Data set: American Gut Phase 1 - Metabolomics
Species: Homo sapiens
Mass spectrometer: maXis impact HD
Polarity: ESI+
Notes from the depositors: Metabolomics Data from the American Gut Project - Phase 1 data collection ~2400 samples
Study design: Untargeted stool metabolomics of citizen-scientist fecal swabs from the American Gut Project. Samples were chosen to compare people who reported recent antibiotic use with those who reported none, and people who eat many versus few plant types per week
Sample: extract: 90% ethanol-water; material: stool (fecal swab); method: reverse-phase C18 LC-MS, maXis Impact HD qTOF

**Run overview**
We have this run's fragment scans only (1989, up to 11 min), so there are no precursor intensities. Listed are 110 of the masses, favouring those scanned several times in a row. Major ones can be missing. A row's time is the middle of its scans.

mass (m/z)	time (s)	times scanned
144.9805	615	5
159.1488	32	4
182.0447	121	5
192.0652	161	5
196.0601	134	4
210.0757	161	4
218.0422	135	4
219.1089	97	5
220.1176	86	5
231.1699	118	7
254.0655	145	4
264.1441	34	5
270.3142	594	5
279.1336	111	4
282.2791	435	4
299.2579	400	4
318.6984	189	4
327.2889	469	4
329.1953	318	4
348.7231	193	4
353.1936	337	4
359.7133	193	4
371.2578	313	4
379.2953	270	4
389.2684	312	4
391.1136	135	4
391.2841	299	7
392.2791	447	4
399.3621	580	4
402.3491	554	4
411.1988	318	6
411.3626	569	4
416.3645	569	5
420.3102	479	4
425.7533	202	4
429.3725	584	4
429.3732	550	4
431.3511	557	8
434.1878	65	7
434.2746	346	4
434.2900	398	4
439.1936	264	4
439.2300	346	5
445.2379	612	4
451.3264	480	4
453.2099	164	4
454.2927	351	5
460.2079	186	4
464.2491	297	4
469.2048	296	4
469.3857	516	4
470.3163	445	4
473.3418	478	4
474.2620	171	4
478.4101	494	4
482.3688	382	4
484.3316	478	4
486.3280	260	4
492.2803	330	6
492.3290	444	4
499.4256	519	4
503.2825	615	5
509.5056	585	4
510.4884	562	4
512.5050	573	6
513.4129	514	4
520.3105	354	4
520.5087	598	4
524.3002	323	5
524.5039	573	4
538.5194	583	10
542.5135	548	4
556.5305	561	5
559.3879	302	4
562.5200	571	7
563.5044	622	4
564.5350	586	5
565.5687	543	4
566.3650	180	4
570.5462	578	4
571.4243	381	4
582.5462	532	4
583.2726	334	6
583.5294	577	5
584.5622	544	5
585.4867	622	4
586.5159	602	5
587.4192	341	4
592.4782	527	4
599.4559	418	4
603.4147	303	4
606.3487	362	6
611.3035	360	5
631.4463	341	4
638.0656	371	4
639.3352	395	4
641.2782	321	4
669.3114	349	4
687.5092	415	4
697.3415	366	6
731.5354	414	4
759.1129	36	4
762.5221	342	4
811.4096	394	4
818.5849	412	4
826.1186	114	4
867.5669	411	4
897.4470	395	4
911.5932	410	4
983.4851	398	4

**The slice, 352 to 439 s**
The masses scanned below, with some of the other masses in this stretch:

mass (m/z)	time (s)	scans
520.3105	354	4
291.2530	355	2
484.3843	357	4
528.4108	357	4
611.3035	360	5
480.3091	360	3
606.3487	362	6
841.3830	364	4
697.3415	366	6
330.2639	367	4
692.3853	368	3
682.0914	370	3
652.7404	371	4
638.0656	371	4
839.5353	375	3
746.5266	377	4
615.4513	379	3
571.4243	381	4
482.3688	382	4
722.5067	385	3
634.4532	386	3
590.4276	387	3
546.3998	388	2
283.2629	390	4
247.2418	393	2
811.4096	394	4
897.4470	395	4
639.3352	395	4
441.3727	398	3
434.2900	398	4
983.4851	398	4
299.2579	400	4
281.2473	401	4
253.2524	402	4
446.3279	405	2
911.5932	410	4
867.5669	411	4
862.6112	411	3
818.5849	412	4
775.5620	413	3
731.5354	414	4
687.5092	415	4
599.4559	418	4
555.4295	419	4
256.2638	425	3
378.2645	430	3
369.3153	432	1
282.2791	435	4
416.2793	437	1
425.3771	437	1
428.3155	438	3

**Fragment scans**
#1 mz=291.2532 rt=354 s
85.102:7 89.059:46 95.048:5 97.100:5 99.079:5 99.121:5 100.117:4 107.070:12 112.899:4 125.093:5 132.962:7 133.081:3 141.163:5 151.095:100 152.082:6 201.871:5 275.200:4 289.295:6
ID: Likely formula C16H34O4 ([M+H]+, ion C16H35O4+). Confidence 0.90. Likely class: Organooxygen compounds.
Peaks:
95.048 C6H7O+
97.100 C7H13+
99.079 C6H11O+
107.070 C4H11O3+ (loss of C12H24O)
141.163 C10H21+ (loss of C6H14O4)
151.095 C6H15O4+ (loss of C10H20)

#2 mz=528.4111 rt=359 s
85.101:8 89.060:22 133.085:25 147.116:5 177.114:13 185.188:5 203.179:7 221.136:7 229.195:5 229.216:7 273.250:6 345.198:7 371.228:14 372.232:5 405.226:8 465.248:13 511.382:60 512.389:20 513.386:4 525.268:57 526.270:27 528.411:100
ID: The ion is C26H58NO9+. Confidence 1.00. Likely class: Organooxygen compounds.
Peaks:
85.101 C6H13+
89.060 C4H9O2+
133.085 C6H13O3+
147.116 C11H15+
203.179 C15H23+
221.136 C10H21O5+
229.195 C17H25+
229.216 C14H29O2+
371.228 C16H35O9+ (loss of C10H23N)
511.382 C26H55O9+ (loss of NH3)
528.411 C26H58NO9+ (precursor)

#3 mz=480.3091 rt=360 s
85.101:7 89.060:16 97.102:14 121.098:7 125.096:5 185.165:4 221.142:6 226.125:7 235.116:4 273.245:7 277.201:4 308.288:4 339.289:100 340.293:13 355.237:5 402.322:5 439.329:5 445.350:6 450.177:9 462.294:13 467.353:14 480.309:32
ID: Level 3: LPE 18:1 | C23H46NO7P | [M+H]+.
Peaks:
85.101 C6H13+
89.060 C4H9O2+
97.102 C7H13+
125.096 C8H13O+
339.289 C21H39O3+ (loss of C2H8NO4P)
355.237 C20H36O3P+
462.294 C23H45NO6P+ (loss of H2O)
480.309 C23H47NO7P+ (precursor)

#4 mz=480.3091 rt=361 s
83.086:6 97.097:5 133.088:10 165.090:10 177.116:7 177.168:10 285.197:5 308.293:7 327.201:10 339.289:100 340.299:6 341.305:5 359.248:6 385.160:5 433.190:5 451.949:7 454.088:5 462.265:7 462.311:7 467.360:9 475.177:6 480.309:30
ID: [M+H]+ of LPE 18:1, C23H46NO7P (rule-based lipid annotation).
Peaks:
83.086 C6H11+
165.090 C10H13O2+
308.293 C20H38NO+ (loss of C3H9O6P)
339.289 C21H39O3+ (loss of C2H8NO4P)
341.305 C21H41O3+ (loss of C2H6NO4P)
480.309 C23H47NO7P+ (precursor)

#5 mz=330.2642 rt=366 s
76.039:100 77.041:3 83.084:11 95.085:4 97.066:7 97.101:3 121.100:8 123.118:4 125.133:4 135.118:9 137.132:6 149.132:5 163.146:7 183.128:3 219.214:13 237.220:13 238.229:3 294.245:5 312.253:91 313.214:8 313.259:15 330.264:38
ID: C18H35NO4, [M+H]+: 3-hydroxyhexadecanoyl glycine or an isomer (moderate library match). CCCCCCCCCCCCCC(O)CC(=O)NCC(=O)O The spectrum does not place double bonds or branches. Class: Organic acids and derivatives / Carboxylic acids and derivatives.
Peaks:
76.039 C2H6NO2+
83.084 C6H11+
95.085 C7H11+
97.101 C7H13+
121.100 C9H13+
137.132 C10H17+ (loss of C8H19NO4)
149.132 C11H17+
237.220 C16H29O+ (loss of C2H7NO3)
312.253 C18H34NO3+ (loss of H2O)
330.264 C18H36NO4+ (precursor)

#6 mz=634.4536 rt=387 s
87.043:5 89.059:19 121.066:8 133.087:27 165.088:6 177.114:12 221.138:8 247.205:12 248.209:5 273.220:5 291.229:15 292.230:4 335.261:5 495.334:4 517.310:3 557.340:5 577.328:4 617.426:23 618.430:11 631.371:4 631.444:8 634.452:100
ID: The ion is C33H64NO10+. Confidence 1.00.
Peaks:
89.059 C4H9O2+
221.138 C10H21O5+
247.205 C17H27O+
273.220 C19H29O+
335.261 C24H33N+•
617.426 C33H61O10+ (loss of NH3)
634.452 C33H64NO10+ (precursor)

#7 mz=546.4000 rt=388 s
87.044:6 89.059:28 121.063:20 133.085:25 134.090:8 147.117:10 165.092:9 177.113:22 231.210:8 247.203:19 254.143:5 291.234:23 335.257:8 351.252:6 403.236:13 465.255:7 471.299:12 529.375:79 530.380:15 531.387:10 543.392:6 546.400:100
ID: The ion is C29H56NO8+. Confidence 0.97. Likely class: Phenol ethers.
Peaks:
87.044 C4H7O2+
121.063 C8H9O+
147.117 C11H15+
231.210 C17H27+
529.375 C29H53O8+ (loss of NH3)
546.400 C29H56NO8+ (precursor)

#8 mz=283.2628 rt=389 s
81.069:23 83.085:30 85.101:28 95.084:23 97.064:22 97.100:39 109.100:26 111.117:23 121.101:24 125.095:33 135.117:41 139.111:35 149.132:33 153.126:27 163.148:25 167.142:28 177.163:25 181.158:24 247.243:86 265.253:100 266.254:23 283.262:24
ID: The ion is C18H35O2+. Confidence 1.00.
Peaks:
83.085 C6H11+
85.101 C6H13+ (loss of C12H22O2)
97.064 C6H9O+ (loss of C12H26O)
97.100 C7H13+ (loss of C11H22O2)
109.100 C8H13+ (loss of C10H22O2)
111.117 C8H15+ (loss of C10H20O2)
121.101 C9H13+
125.095 C8H13O+ (loss of C10H22O)
135.117 C10H15+
139.111 C9H15O+ (loss of C9H20O)
149.132 C11H17+
153.126 C10H17O+ (loss of C8H18O)
167.142 C11H19O+ (loss of C7H16O)
181.158 C12H21O+ (loss of C6H14O)
265.253 C18H33O+ (loss of H2O)
283.262 C18H35O2+ (precursor)

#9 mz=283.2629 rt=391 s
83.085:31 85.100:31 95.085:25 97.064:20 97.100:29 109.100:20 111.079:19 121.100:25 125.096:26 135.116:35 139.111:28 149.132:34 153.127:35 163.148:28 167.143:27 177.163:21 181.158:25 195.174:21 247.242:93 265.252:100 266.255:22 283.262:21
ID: The ion is C18H35O2+. Confidence 1.00.
Peaks:
83.085 C6H11+
85.100 C6H13+ (loss of C12H22O2)
95.085 C7H11+ (loss of C11H24O2)
97.064 C6H9O+ (loss of C12H26O)
97.100 C7H13+ (loss of C11H22O2)
109.100 C8H13+ (loss of C10H22O2)
111.079 C7H11O+ (loss of C11H24O)
121.100 C9H13+
125.096 C8H13O+ (loss of C10H22O)
135.116 C10H15+
139.111 C9H15O+ (loss of C9H20O)
149.132 C11H17+
153.127 C10H17O+ (loss of C8H18O)
167.143 C11H19O+ (loss of C7H16O)
181.158 C12H21O+ (loss of C6H14O)
195.174 C13H23O+ (loss of C5H12O)
247.242 C18H31+ (loss of 2 H2O)
265.252 C18H33O+ (loss of H2O)
283.262 C18H35O2+ (precursor)

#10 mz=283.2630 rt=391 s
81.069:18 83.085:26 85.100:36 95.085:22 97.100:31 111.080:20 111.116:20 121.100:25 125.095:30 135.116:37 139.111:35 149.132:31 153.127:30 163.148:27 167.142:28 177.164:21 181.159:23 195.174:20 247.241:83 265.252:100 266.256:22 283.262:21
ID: The ion is C18H35O2+. Confidence 1.00.
Peaks:
81.069 C6H9+
83.085 C6H11+
85.100 C6H13+ (loss of C12H22O2)
95.085 C7H11+ (loss of C11H24O2)
97.100 C7H13+ (loss of C11H22O2)
111.080 C7H11O+ (loss of C11H24O)
111.116 C8H15+ (loss of C10H20O2)
121.100 C9H13+
125.095 C8H13O+ (loss of C10H22O)
135.116 C10H15+
139.111 C9H15O+ (loss of C9H20O)
149.132 C11H17+
153.127 C10H17O+ (loss of C8H18O)
167.142 C11H19O+ (loss of C7H16O)
181.159 C12H21O+ (loss of C6H14O)
195.174 C13H23O+ (loss of C5H12O)
247.241 C18H31+ (loss of 2 H2O)
265.252 C18H33O+ (loss of H2O)
283.262 C18H35O2+ (precursor)

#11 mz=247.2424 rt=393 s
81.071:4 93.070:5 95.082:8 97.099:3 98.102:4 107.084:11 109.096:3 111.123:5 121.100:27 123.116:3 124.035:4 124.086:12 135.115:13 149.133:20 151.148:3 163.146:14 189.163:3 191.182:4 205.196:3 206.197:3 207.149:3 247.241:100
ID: The ion is C18H31+. Confidence 1.00.
Peaks:
93.070 C7H9+ (loss of C11H22)
107.084 C8H11+ (loss of C10H20)
121.100 C9H13+ (loss of C9H18)
123.116 C9H15+ (loss of C9H16)
135.115 C10H15+ (loss of C8H16)
149.133 C11H17+ (loss of C7H14)
151.148 C11H19+ (loss of C7H12)
163.146 C12H19+ (loss of C6H12)
189.163 C14H21+ (loss of C4H10)
247.241 C18H31+ (precursor)

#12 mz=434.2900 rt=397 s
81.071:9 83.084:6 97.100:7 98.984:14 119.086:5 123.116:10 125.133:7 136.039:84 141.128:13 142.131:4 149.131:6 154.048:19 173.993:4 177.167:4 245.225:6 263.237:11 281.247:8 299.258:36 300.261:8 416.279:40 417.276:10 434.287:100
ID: The ion is C25H40NO5+. Confidence 0.99. Likely class: Benzene and substituted derivatives.
Peaks:
83.084 C6H11+
119.086 C9H11+
123.116 C9H15+
125.133 C9H17+
136.039 C7H6NO2+
149.131 C11H17+
245.225 C18H29+ (loss of C7H11NO5)
263.237 C18H31O+ (loss of C7H9NO4)
281.247 C18H33O2+ (loss of C7H7NO3)
299.258 C18H35O3+ (loss of C7H5NO2)
416.279 C25H38NO4+ (loss of H2O)
434.287 C25H40NO5+ (precursor)

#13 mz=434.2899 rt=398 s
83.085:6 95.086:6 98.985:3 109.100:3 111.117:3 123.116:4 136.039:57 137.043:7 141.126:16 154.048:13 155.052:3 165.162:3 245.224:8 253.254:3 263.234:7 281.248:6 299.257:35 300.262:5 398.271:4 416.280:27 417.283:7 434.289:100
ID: The ion is C25H40NO5+. Confidence 0.99. Likely class: Benzene and substituted derivatives.
Peaks:
83.085 C6H11+
95.086 C7H11+
111.117 C8H15+
123.116 C9H15+
136.039 C7H6NO2+
141.126 C9H17O+
154.048 C7H8NO3+
165.162 C12H21+
281.248 C18H33O2+ (loss of C7H7NO3)
299.257 C18H35O3+ (loss of C7H5NO2)
416.280 C25H38NO4+ (loss of H2O)
434.289 C25H40NO5+ (precursor)

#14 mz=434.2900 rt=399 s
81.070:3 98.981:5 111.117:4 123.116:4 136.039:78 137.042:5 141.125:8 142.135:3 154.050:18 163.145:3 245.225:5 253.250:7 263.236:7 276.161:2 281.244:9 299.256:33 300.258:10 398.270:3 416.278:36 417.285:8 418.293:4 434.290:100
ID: Likely formula C25H39NO5 ([M+H]+, ion C25H40NO5+). Confidence 0.95. Likely class: Benzene and substituted derivatives.
Peaks:
111.117 C8H15+
123.116 C9H15+
136.039 C7H6NO2+
154.050 C7H8NO3+
245.225 C18H29+ (loss of C7H11NO5)
253.250 C17H33O+ (loss of C8H7NO4)
263.236 C18H31O+ (loss of C7H9NO4)
299.256 C18H35O3+ (loss of C7H5NO2)
416.278 C25H38NO4+ (loss of H2O)
417.285 C25H39NO4+•
434.290 C25H40NO5+ (precursor)

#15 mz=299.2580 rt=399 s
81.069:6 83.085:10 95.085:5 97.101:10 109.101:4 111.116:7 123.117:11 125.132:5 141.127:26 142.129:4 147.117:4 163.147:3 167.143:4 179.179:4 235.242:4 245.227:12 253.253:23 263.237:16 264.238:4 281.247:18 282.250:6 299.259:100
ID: The ion is C18H35O3+. Confidence 1.00. Likely class: Fatty Acyls.
Peaks:
81.069 C6H9+
83.085 C6H11+
95.085 C7H11+
97.101 C7H13+
109.101 C8H13+ (loss of C10H22O3)
111.116 C8H15+ (loss of C10H20O3)
123.117 C9H15+ (loss of C9H20O3)
125.132 C9H17+ (loss of C9H18O3)
141.127 C9H17O+ (loss of C9H18O2)
147.117 C11H15+
163.147 C12H19+
167.143 C11H19O+ (loss of C7H16O2)
179.179 C13H23+ (loss of C5H12O3)
235.242 C17H31+ (loss of CH2O2 + H2O)
253.253 C17H33O+ (loss of CH2O2)
263.237 C18H31O+ (loss of 2 H2O)
281.247 C18H33O2+ (loss of H2O)
299.259 C18H35O3+ (precursor)

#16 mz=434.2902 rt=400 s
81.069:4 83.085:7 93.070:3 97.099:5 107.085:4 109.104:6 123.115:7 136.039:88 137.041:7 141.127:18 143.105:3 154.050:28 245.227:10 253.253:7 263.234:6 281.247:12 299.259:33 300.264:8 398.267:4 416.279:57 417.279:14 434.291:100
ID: The ion is C25H40NO5+. Confidence 0.99. Likely class: Benzene and substituted derivatives.
Peaks:
81.069 C6H9+
83.085 C6H11+
107.085 C8H11+
136.039 C7H6NO2+
141.127 C9H17O+
154.050 C7H8NO3+
245.227 C18H29+ (loss of C7H11NO5)
253.253 C17H33O+ (loss of C8H7NO4)
281.247 C18H33O2+ (loss of C7H7NO3)
299.259 C21H33N+•
398.267 C25H36NO3+ (loss of 2 H2O)
416.279 C25H38NO4+ (loss of H2O)
434.291 C25H40NO5+ (precursor)

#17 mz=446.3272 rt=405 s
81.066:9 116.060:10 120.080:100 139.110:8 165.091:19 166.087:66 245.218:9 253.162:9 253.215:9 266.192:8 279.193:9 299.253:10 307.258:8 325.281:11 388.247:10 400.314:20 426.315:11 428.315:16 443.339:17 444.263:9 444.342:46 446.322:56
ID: The ion is C27H44NO4+.

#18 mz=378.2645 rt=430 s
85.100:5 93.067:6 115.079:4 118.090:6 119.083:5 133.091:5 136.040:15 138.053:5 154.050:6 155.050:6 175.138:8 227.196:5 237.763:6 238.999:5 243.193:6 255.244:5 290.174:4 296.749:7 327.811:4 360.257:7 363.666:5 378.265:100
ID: The ion is C22H36NO4+.

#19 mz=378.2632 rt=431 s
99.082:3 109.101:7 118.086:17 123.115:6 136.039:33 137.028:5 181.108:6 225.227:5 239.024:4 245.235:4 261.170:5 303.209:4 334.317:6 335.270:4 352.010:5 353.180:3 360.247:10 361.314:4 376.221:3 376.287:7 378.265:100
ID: The ion is C22H36NO4+. Confidence 0.90.
Peaks:
109.101 C8H13+
118.086 C5H12NO2+
136.039 C7H6NO2+
181.108 C10H15NO2+•
261.170 C16H23NO2+•
378.265 C22H36NO4+ (precursor)
Ranked candidates for C22H35NO4 [M+H]+:
0.08 Anthocidin C, CC(=O)Nc1ccc(O)cc1C(=O)OCCCCCCCCCCC(C)C
0.06 16-(4-nitrophenyl)hexadecanoic acid, O=C(O)CCCCCCCCCCCCCCCc1ccc([N+](=O)[O-])cc1
0.86 not listed

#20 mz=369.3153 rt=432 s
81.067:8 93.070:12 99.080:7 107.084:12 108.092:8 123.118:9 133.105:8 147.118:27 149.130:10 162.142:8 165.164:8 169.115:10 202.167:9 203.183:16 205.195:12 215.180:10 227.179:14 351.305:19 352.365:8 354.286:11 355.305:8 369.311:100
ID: Mass differences fit H2O to 351.305. Low-mass fragments fit 165.164 C12H21+, 107.084 C8H11+, 93.070 C7H9+.

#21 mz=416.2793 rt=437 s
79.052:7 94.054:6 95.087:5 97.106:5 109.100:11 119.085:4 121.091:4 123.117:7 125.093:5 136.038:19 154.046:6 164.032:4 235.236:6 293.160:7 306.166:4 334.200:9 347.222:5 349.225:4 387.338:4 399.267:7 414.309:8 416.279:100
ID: Low-mass fragments fit 123.117 C9H15+, 119.085 C9H11+, 109.100 C8H13+.

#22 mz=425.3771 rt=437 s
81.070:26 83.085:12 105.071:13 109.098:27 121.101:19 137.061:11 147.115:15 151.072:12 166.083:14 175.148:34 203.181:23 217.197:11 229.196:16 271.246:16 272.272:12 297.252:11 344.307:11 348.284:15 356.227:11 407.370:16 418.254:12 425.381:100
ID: Low-mass fragments fit 121.101 C9H13+, 83.085 C6H11+, 81.070 C6H9+.

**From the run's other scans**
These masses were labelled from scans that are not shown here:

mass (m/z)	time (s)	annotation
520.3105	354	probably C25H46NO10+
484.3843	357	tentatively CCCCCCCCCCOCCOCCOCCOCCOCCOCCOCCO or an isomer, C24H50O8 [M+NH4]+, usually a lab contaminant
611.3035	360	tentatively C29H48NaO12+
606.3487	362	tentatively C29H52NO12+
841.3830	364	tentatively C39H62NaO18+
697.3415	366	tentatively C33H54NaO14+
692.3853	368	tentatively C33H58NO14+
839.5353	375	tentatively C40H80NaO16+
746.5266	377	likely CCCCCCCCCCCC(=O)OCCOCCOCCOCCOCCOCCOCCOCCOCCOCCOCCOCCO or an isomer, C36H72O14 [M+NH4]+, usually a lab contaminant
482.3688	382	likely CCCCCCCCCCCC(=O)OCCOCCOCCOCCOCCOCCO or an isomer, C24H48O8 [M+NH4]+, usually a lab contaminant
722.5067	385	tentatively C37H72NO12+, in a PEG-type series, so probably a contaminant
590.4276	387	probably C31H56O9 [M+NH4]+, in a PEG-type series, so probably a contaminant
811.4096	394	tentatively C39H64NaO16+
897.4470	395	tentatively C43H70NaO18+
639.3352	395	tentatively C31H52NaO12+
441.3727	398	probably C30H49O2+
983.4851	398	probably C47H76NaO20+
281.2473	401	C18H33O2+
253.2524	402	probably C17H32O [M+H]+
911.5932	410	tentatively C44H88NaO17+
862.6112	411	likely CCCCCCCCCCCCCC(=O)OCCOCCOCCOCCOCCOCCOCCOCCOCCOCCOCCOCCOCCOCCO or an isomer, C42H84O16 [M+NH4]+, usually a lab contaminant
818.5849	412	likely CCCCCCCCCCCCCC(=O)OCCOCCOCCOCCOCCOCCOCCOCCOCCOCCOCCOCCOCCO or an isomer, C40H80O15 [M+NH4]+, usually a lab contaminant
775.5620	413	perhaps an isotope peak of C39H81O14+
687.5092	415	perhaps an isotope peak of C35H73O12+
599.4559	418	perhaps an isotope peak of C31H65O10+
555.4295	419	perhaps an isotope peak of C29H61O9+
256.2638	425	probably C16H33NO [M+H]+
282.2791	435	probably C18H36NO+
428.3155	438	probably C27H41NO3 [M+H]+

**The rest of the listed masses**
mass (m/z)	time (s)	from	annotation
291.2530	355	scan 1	probably C16H34O4 [M+H]+
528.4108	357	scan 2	C26H58NO9+, in a PEG-type series, so probably a contaminant
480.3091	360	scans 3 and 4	LPE 18:1, C23H46NO7P [M+H]+
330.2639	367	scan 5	tentatively 3-hydroxyhexadecanoyl glycine or an isomer, C18H35NO4 [M+H]+
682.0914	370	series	likely a PEG-type polymer or detergent, one of a series 44.026 Da apart in neutral mass
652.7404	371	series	likely a PEG-type polymer or detergent, one of a series 44.026 Da apart in neutral mass
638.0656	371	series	likely a PEG-type polymer or detergent, one of a series 44.026 Da apart in neutral mass
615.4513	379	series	likely a PEG-type polymer or detergent, one of a series 44.026 Da apart in neutral mass
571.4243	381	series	likely a PEG-type polymer or detergent, one of a series 44.026 Da apart in neutral mass
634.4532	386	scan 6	C33H64NO10+, in a PEG-type series, so probably a contaminant
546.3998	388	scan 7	C29H56NO8+, in a PEG-type series, so probably a contaminant
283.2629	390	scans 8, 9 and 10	C18H35O2+
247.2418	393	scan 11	C18H31+
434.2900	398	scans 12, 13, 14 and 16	probably C25H39NO5 [M+H]+
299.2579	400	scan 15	C18H35O3+
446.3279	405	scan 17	probably C27H44NO4+
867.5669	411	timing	probably [M+Na]+ of the molecule that gives 862.6112 (C42H84O16), usually a lab contaminant
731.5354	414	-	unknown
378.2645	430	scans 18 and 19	probably C22H36NO4+
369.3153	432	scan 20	unknown
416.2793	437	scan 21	unknown
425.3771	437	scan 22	unknown

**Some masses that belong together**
- At 411 s, 2 masses probably come from one molecule, likely CCCCCCCCCCCCCC(=O)OCCOCCOCCOCCOCCOCCOCCOCCOCCOCCOCCOCCOCCOCCO or an isomer (C42H84O16), usually a lab contaminant: 862.6112 [M+NH4]+ and 867.5669 [M+Na]+.